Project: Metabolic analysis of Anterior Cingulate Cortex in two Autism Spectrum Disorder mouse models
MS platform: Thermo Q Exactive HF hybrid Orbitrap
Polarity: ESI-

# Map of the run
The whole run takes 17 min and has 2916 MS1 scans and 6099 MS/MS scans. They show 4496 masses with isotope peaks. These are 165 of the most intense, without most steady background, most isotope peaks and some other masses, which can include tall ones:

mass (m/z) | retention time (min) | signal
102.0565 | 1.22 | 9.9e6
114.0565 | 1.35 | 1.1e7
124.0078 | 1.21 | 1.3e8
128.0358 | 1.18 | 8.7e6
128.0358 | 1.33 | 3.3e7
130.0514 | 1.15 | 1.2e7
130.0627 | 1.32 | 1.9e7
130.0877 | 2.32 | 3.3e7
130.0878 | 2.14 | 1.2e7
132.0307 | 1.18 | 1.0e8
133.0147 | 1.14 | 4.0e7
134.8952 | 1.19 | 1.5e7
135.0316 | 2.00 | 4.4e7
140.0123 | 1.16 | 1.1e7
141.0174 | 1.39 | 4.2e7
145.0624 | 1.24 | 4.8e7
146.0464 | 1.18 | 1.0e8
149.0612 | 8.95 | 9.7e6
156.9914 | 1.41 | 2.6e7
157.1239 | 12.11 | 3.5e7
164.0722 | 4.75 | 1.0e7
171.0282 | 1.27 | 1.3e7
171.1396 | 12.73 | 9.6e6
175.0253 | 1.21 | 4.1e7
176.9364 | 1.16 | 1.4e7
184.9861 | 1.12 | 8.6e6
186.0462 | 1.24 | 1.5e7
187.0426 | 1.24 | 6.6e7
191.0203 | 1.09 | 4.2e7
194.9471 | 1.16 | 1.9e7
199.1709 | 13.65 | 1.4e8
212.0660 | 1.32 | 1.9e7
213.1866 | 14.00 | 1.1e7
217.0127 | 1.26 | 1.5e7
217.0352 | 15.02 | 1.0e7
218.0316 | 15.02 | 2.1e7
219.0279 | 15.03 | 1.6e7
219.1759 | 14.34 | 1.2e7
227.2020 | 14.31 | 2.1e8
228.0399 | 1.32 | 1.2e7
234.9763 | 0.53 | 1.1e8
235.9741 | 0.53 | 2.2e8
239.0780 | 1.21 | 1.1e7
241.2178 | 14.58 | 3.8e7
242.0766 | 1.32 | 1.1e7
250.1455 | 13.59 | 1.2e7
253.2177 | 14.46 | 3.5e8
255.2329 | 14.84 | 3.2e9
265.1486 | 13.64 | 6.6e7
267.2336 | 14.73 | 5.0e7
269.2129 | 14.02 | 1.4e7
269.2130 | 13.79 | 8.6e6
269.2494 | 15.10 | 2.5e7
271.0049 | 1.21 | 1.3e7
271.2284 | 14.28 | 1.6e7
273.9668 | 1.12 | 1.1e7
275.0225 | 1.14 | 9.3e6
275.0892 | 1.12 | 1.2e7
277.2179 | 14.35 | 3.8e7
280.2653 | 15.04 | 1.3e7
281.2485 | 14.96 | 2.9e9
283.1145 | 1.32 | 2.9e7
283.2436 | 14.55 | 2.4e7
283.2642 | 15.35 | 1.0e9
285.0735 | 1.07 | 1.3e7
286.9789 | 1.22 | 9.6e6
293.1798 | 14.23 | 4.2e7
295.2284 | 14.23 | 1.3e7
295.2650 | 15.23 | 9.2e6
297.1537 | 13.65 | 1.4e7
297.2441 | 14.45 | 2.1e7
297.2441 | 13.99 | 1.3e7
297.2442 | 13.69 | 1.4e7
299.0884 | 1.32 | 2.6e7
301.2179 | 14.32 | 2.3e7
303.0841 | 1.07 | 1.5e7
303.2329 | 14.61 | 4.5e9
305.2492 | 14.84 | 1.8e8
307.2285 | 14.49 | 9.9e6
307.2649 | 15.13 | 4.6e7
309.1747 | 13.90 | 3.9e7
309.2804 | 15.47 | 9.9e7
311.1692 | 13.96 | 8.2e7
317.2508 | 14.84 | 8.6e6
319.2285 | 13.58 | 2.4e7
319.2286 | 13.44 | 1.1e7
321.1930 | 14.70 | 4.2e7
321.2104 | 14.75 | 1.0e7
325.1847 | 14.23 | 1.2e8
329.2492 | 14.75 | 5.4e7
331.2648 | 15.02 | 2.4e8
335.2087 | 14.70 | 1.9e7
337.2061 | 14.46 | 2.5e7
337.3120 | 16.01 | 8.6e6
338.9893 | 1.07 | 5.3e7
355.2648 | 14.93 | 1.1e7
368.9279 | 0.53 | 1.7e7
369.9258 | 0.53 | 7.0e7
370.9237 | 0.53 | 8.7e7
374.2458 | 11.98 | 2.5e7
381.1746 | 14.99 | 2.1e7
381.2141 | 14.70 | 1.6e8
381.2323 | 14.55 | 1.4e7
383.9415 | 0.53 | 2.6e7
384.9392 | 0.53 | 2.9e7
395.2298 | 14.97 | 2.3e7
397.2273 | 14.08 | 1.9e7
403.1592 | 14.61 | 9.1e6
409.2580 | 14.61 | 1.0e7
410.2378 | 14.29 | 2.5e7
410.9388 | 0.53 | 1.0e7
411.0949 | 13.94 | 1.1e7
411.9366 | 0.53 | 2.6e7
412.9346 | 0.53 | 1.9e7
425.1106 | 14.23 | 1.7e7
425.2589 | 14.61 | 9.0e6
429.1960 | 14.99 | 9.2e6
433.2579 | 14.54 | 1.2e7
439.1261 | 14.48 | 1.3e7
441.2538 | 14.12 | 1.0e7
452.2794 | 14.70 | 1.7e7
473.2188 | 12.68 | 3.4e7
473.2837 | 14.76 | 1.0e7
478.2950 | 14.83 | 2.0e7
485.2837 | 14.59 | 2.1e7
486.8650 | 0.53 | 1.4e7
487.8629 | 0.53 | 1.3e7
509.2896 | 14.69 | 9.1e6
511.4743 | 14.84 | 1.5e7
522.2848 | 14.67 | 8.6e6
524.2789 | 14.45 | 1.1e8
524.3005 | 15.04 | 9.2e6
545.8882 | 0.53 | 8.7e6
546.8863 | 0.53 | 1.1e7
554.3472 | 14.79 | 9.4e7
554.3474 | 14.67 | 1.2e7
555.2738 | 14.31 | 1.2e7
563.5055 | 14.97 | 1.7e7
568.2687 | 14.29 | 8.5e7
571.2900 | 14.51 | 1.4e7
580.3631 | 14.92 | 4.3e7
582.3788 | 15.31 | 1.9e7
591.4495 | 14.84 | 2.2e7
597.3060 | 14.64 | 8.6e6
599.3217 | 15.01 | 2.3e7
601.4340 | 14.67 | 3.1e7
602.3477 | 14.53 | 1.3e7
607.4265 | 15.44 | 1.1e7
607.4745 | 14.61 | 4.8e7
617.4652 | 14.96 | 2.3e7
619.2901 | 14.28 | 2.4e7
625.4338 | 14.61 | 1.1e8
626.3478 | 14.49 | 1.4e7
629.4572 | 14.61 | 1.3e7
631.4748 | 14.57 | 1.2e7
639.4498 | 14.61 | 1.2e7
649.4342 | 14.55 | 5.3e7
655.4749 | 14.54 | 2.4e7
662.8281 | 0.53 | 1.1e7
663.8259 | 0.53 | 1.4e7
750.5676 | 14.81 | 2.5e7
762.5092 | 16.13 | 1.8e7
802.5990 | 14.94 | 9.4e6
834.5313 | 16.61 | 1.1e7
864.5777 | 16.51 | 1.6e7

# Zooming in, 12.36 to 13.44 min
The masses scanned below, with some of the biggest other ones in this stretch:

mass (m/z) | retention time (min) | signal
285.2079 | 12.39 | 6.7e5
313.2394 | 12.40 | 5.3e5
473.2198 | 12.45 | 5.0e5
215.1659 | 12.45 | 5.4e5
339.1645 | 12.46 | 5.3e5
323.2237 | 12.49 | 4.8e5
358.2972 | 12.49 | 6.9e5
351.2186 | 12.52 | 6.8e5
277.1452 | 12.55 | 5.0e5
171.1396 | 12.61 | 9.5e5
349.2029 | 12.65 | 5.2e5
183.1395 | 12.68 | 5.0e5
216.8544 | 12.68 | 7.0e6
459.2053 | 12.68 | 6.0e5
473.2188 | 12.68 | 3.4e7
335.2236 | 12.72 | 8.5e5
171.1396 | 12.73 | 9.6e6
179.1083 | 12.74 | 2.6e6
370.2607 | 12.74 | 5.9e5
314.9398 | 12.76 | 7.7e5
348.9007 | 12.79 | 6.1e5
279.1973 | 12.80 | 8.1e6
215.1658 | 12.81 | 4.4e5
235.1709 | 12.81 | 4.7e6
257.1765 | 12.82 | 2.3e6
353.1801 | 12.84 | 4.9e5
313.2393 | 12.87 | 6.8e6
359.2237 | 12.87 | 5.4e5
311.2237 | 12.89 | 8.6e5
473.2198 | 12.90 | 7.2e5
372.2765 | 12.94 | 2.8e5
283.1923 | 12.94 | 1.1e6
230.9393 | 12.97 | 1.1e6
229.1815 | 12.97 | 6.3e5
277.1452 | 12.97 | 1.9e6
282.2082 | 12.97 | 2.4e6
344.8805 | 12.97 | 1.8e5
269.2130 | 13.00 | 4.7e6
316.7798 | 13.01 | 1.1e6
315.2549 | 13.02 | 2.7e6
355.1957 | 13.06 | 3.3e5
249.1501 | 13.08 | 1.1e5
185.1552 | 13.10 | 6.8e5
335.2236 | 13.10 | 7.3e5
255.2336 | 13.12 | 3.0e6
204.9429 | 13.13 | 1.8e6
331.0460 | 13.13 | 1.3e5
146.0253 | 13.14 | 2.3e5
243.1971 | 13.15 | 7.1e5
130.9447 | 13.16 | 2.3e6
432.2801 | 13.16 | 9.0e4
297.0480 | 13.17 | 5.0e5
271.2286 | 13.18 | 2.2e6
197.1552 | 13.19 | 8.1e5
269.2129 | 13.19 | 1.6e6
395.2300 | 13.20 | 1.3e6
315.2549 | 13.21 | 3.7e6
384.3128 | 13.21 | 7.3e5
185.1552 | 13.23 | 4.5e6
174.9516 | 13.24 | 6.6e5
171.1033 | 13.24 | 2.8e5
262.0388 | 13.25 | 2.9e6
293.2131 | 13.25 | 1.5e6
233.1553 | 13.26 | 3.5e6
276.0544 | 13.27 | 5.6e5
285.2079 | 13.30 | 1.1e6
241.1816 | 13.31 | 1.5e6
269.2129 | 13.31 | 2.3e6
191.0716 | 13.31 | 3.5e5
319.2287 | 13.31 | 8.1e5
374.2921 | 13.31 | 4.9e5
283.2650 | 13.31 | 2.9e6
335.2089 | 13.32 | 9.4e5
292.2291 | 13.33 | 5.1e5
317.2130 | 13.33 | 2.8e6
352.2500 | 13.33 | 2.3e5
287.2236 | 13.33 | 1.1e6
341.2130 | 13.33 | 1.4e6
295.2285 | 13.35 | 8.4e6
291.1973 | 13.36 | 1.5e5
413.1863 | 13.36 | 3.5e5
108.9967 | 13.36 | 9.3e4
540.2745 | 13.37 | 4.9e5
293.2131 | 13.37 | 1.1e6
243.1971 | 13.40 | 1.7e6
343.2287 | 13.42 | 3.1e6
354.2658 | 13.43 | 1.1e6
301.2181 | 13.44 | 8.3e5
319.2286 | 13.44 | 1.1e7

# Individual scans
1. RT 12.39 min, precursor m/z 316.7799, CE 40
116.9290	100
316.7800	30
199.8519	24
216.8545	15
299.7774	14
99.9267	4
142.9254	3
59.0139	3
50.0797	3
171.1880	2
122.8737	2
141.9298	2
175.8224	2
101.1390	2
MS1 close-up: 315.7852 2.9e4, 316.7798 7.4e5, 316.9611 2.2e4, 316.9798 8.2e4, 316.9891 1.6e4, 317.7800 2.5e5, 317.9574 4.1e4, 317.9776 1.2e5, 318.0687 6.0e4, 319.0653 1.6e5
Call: Likely inorganic or metal-containing ion. Estimated probability 0.80.

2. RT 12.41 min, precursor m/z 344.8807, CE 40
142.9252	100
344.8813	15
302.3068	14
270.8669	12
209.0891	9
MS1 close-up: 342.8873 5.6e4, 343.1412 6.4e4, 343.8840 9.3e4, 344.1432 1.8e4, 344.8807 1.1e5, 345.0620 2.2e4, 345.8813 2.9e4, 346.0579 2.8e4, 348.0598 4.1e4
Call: Likely inorganic or metal-containing ion. Estimated probability 0.65.

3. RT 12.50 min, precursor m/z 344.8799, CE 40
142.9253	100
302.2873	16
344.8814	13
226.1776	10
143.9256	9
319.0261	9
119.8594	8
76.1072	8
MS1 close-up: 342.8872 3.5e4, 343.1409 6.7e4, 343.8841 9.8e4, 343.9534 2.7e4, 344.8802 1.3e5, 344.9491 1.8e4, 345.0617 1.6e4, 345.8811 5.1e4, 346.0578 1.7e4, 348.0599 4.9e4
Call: Likely inorganic or metal-containing ion. This scan alone may not settle the call. Estimated probability 0.78.

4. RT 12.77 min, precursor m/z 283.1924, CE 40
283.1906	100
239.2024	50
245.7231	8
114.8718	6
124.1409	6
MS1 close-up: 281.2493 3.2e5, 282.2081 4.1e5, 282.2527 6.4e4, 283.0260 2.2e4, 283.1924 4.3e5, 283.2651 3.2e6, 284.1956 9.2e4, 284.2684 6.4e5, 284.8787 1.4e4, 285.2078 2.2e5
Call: Neutral losses: CO2 to 239.2024. Ion C16H27O4-, likely [M-H]- of C16H28O4; structure open. Estimated probability 0.71. The spectrum may be mixed.

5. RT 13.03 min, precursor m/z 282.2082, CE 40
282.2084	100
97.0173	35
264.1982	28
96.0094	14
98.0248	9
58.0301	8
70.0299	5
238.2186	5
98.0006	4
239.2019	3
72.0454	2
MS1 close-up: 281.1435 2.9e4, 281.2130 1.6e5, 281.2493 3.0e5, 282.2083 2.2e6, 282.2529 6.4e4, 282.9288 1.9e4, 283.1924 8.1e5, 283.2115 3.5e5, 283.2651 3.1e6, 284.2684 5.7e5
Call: Neutral losses: H2O to 264.1982, CO2 to 238.2186. Fragment formulas: 264.1982 C16H26NO2-, 96.0094 C4H2NO2-. Tentatively the lipid FA 16:2;O2 amide (C16H29NO3, [M-H]-). Estimated probability 0.61.

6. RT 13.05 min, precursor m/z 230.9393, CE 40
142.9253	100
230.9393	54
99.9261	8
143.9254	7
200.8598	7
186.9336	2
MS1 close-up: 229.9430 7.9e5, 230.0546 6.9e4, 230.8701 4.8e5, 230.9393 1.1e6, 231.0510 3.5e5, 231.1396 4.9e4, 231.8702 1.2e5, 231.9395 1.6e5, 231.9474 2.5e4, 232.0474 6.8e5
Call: Likely inorganic or metal-containing ion. Estimated probability 0.80.

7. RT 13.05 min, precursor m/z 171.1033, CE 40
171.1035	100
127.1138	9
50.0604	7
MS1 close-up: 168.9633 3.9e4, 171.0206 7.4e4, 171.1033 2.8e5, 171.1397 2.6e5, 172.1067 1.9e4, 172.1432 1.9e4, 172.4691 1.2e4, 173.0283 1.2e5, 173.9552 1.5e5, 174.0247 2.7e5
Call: Neutral losses: CO2 to 127.1138. Composition C9H15O3-; not identified further. This scan alone may not settle the call. Estimated probability 0.94. The spectrum may be mixed.

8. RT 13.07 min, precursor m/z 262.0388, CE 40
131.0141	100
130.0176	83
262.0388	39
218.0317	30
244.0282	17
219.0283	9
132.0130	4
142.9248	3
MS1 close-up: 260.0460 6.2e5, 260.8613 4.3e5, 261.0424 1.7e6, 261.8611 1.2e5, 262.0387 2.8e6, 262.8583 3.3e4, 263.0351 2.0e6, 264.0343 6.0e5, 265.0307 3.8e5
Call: Likely metal adduct ion. Estimated probability 0.60.

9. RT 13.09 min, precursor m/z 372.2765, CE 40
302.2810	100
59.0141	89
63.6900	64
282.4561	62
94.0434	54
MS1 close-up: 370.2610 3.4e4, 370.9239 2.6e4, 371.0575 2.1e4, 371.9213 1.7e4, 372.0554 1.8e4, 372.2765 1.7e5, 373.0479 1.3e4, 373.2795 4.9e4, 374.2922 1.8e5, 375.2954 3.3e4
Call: Ion formula probably C20H38NO5-. This scan alone may not settle the call.

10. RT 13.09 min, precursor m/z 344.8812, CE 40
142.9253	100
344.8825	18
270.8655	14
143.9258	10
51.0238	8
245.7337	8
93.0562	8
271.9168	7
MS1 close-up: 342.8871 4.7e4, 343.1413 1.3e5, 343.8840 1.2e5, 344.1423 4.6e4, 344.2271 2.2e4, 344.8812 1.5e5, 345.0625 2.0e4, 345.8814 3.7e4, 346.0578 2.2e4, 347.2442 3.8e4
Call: Likely inorganic or metal-containing ion. This scan alone may not settle the call. Estimated probability 0.78.

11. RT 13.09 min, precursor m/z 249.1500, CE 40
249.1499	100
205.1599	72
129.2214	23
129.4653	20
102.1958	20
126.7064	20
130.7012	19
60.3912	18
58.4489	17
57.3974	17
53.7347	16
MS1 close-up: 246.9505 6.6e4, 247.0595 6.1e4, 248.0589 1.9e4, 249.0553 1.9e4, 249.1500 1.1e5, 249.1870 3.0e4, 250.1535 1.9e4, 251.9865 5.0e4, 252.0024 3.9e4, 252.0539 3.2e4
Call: Neutral losses: CO2 to 205.1599. Ion formula probably C15H21O3-. This scan alone may not settle the call.

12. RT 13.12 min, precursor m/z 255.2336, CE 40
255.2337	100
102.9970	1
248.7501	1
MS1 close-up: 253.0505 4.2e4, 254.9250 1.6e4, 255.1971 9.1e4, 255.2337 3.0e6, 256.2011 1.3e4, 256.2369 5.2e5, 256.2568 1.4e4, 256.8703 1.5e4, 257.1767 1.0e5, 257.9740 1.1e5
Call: Ion formula probably C16H31O2-. This scan alone may not settle the call.

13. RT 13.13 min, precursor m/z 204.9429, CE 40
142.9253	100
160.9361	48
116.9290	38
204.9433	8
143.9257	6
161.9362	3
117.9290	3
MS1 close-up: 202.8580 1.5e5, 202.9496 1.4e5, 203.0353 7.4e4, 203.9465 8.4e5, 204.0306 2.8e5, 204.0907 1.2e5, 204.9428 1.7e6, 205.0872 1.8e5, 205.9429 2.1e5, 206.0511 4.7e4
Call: Likely inorganic or metal-containing ion. Estimated probability 0.80.

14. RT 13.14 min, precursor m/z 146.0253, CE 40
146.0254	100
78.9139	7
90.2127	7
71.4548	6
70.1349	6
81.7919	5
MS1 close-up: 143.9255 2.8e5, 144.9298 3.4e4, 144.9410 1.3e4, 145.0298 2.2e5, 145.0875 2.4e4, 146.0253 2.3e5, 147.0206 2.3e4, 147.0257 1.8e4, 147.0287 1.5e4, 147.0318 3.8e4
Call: Ion formula probably C8H4NO2-. This scan alone may not settle the call.

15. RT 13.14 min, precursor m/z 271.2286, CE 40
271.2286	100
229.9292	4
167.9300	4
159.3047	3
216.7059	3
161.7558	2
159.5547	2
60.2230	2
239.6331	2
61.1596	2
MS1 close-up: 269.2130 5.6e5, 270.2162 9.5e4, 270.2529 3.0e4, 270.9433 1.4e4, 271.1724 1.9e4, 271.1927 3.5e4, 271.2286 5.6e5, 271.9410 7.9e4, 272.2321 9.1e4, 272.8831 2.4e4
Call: Composition C16H31O3-; not identified further. This scan alone may not settle the call.

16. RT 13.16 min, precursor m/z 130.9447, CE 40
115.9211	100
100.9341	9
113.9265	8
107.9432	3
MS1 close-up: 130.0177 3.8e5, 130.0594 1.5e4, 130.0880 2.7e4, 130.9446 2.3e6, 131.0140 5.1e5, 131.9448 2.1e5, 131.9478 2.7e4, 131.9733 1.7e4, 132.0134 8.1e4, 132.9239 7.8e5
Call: Likely inorganic or metal-containing ion. Estimated probability 0.80.

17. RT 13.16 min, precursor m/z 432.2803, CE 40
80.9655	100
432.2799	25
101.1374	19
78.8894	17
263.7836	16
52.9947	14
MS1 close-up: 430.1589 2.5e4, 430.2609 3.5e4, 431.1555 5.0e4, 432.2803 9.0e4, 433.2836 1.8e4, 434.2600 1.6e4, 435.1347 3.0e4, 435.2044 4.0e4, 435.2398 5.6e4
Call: Ranked ion formulas (unconfirmed): C22H42NO5S-, score 0.13.

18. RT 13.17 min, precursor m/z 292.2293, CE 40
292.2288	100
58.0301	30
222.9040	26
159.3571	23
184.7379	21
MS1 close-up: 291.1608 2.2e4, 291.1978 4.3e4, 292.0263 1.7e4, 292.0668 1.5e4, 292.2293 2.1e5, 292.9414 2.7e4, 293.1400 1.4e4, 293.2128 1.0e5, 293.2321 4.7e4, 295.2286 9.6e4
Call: Ion formula probably C18H30NO2-. This scan alone may not settle the call.

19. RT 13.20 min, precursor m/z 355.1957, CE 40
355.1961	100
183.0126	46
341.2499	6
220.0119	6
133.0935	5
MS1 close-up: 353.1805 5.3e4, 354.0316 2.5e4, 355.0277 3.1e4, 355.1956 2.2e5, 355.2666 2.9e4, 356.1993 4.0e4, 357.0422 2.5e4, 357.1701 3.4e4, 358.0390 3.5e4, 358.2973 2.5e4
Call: Ion formula probably C19H31O4S-. Estimated probability 0.50.

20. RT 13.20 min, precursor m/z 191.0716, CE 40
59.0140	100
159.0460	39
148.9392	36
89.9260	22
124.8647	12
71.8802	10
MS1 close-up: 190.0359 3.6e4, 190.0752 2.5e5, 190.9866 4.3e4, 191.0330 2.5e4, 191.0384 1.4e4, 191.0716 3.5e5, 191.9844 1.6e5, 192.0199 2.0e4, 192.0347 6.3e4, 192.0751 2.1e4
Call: Neutral losses: CH4O to 159.0460.

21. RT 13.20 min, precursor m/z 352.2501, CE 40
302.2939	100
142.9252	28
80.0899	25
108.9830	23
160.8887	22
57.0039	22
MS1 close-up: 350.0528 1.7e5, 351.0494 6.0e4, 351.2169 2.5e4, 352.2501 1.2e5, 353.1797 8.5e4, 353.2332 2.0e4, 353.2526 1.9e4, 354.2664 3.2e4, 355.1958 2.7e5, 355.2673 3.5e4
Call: Ion formula probably C20H34NO4-. Some main peaks are unassigned, so the spectrum may be mixed.

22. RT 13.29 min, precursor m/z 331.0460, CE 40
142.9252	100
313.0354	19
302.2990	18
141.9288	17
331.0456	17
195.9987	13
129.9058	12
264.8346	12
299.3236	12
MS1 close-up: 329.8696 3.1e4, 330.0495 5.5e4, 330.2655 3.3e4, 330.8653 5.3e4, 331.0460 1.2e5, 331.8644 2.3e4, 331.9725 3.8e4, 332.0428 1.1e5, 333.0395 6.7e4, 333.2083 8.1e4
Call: Likely inorganic or metal-containing ion. This scan alone may not settle the call. Estimated probability 0.78.

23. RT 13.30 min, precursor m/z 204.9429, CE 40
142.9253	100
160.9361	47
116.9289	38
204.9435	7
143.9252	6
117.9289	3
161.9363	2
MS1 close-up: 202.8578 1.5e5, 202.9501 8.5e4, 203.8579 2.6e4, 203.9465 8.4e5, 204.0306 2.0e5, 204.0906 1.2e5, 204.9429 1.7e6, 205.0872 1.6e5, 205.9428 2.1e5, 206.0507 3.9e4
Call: Likely inorganic or metal-containing ion. Estimated probability 0.80.

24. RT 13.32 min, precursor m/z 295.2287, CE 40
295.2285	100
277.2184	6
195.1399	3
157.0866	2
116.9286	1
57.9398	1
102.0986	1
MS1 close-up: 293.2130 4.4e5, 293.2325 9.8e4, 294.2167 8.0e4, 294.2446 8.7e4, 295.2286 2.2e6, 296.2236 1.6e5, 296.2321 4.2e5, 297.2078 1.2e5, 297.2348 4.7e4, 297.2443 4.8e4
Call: Neutral losses: H2O to 277.2184. Fragment formulas: 277.2184 C18H29O2-, 195.1399 C12H19O2-, 157.0866 C8H13O3-. Probably FA 18:2;O, C18H32O3, as [M-H]-. Estimated probability 0.72.

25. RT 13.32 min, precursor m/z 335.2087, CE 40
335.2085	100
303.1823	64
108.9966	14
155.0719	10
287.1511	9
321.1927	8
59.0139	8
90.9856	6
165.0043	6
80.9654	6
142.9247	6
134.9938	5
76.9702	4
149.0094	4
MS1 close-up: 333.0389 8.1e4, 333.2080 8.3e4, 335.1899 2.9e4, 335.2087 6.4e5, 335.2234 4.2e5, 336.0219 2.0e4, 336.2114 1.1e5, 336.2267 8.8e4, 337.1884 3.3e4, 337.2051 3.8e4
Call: Neutral losses: CH4O to 303.1823. Ranked ion formulas (unconfirmed): C16H31O7-, score 0.75. If right, neutral C16H32O7, [M-H]-. Under C16H31O7-: assigned ions: 303.1823 C15H27O6-, 287.1511 C14H23O6-, 155.0719 C8H11O3-.

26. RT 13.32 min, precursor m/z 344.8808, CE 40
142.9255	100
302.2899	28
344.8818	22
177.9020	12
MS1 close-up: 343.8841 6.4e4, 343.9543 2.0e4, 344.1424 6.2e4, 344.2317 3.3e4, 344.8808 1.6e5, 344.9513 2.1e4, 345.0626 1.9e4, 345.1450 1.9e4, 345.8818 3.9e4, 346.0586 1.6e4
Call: Likely inorganic or metal-containing ion. This scan alone may not settle the call. Estimated probability 0.78.

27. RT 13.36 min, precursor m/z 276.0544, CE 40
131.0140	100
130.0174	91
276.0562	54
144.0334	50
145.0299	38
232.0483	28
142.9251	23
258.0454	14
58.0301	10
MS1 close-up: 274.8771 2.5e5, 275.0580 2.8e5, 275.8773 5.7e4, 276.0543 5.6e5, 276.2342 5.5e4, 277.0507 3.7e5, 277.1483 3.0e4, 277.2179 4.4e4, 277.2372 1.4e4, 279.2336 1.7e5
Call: Unassigned.

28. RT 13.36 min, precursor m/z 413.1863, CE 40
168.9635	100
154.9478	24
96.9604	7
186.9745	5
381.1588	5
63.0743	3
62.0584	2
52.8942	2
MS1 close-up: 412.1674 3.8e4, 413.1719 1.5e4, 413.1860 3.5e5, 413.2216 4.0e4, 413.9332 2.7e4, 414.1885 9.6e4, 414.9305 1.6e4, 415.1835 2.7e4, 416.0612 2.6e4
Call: Ranked ion formulas (unconfirmed): C17H33O9S-, score 0.14.

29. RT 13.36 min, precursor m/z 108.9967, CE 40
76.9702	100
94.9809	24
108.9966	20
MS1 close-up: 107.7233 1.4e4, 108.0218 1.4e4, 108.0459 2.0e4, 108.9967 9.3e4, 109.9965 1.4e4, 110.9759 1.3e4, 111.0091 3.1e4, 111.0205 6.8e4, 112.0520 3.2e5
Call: Neutral losses: CH4O to 76.9702. Ion C2H5O3S-, likely [M-H]- of C2H6O3S; structure open. This scan alone may not settle the call. Estimated probability 0.83.
Candidates for C2H6O3S [M-H]-, with the chance of each:
24% C=S(=O)(O)OC
6% Methyl methanesulfonate, COS(C)(=O)=O
3% Ethanesulfonic acid, CCS(=O)(=O)O
67% other

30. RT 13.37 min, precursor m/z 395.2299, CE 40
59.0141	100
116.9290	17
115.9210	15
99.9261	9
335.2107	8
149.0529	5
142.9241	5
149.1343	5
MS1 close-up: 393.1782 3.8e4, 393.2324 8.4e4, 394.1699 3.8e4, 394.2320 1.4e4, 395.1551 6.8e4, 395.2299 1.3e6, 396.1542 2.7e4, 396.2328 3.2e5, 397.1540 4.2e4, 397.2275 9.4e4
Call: Ranked ion formulas (unconfirmed): C18H35O9-, score 0.55. Under C18H35O9-: peaks explained: 149.1343 C11H17-, 59.0141 C2H3O2-.

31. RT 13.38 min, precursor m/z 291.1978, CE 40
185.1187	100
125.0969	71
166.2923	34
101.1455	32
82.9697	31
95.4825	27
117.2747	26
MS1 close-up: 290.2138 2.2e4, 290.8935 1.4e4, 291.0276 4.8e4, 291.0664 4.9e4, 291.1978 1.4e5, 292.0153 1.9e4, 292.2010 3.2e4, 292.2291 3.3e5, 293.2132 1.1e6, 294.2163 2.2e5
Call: Ion formula probably C18H27O3-. This scan alone may not settle the call. Estimated probability 0.69.

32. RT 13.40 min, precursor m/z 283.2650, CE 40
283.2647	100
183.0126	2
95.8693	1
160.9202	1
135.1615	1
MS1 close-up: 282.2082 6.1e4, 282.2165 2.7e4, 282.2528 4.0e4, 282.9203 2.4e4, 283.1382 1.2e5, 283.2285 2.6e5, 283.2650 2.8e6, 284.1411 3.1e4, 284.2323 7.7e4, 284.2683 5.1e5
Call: Composition C18H35O2-; not identified further.

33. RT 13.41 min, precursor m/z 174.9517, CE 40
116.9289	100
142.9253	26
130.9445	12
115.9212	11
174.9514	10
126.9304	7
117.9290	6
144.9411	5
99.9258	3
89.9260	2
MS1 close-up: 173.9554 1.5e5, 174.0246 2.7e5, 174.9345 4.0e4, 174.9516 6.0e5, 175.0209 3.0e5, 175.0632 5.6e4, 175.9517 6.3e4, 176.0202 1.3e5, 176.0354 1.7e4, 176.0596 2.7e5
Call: Likely inorganic or metal-containing ion. Estimated probability 0.80.

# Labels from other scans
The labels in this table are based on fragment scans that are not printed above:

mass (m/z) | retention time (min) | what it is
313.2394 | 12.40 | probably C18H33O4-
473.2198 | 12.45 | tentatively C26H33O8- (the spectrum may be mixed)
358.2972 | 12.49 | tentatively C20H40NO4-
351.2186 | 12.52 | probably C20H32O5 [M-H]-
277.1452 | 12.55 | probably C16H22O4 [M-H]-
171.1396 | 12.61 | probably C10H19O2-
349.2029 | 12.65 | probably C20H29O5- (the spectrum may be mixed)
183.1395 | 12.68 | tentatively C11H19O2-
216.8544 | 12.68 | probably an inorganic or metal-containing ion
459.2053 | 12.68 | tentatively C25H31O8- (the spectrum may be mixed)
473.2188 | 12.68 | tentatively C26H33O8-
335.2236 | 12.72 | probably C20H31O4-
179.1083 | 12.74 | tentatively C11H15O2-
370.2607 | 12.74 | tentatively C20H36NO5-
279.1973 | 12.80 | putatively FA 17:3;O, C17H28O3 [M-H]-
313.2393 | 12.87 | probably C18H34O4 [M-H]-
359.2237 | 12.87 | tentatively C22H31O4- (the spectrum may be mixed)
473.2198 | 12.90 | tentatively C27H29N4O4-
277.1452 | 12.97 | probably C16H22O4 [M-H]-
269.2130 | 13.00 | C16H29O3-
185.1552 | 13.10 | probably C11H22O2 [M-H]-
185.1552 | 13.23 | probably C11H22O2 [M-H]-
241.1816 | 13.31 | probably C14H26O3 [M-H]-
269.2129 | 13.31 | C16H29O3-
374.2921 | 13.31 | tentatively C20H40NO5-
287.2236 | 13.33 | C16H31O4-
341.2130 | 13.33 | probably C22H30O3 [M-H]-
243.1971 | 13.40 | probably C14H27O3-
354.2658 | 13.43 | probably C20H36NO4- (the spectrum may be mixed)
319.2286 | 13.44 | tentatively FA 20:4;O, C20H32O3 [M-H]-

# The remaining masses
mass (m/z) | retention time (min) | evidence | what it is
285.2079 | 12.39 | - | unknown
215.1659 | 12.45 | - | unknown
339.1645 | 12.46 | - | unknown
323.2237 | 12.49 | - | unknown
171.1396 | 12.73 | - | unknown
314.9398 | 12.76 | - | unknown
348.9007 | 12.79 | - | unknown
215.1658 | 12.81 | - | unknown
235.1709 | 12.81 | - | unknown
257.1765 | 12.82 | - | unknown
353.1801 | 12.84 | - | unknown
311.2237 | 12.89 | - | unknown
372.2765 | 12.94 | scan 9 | tentatively C20H38NO5-
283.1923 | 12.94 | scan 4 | probably C16H28O4 [M-H]- (the spectrum may be mixed)
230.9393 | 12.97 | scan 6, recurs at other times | probably an inorganic or metal-containing ion (perhaps background, or a peak's tail)
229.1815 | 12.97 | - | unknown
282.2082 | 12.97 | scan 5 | tentatively FA 16:2;O2 amide, C16H29NO3 [M-H]-
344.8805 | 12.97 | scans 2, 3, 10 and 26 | probably an inorganic or metal-containing ion
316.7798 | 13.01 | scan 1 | probably an inorganic or metal-containing ion
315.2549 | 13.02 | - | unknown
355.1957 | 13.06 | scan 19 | tentatively C19H31O4S-
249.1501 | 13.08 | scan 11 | tentatively C15H21O3-
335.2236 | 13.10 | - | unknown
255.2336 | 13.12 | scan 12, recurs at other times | tentatively C16H31O2- (perhaps background, or a peak's tail)
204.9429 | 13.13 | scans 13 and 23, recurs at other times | probably an inorganic or metal-containing ion (perhaps background, or a peak's tail)
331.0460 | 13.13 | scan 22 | probably an inorganic or metal-containing ion
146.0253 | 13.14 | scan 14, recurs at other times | tentatively C8H4NO2- (perhaps background, or a peak's tail)
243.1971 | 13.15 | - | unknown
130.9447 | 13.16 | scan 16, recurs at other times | probably an inorganic or metal-containing ion (perhaps background, or a peak's tail)
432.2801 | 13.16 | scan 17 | unknown
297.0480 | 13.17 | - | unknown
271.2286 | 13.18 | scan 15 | probably C16H31O3-
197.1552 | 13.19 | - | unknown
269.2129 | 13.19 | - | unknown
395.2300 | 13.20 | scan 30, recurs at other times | unknown (perhaps background, or a peak's tail)
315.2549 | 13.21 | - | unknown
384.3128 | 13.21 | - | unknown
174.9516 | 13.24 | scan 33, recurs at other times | probably an inorganic or metal-containing ion (perhaps background, or a peak's tail)
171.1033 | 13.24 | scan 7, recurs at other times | probably C9H15O3- (the spectrum may be mixed) (perhaps background, or a peak's tail)
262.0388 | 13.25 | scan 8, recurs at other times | probably a metal adduct ion (perhaps background, or a peak's tail)
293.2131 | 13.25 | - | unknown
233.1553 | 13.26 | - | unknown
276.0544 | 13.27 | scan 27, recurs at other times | unknown (perhaps background, or a peak's tail)
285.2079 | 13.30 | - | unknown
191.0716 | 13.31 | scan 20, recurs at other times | unknown (perhaps background, or a peak's tail)
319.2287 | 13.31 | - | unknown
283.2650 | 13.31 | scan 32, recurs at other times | probably C18H35O2- (perhaps background, or a peak's tail)
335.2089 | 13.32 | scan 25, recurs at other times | unknown (perhaps background, or a peak's tail)
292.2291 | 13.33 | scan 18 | tentatively C18H30NO2-
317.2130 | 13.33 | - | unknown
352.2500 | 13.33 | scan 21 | tentatively C20H34NO4- (the spectrum may be mixed)
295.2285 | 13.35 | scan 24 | likely FA 18:2;O, C18H32O3 [M-H]-
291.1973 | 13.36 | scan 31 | tentatively C18H27O3-
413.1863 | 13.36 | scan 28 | unknown
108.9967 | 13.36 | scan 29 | probably C2H6O3S [M-H]-
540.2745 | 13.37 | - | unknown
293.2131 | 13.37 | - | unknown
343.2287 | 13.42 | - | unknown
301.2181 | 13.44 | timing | probably [M-H-H2O]- of the molecule that gives 319.2286 (tentatively FA 20:4;O)

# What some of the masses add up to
- At 13.44 min, 2 masses probably come from one molecule, tentatively FA 20:4;O (C20H32O3): 319.2286 [M-H]- and 301.2181 [M-H-H2O]-.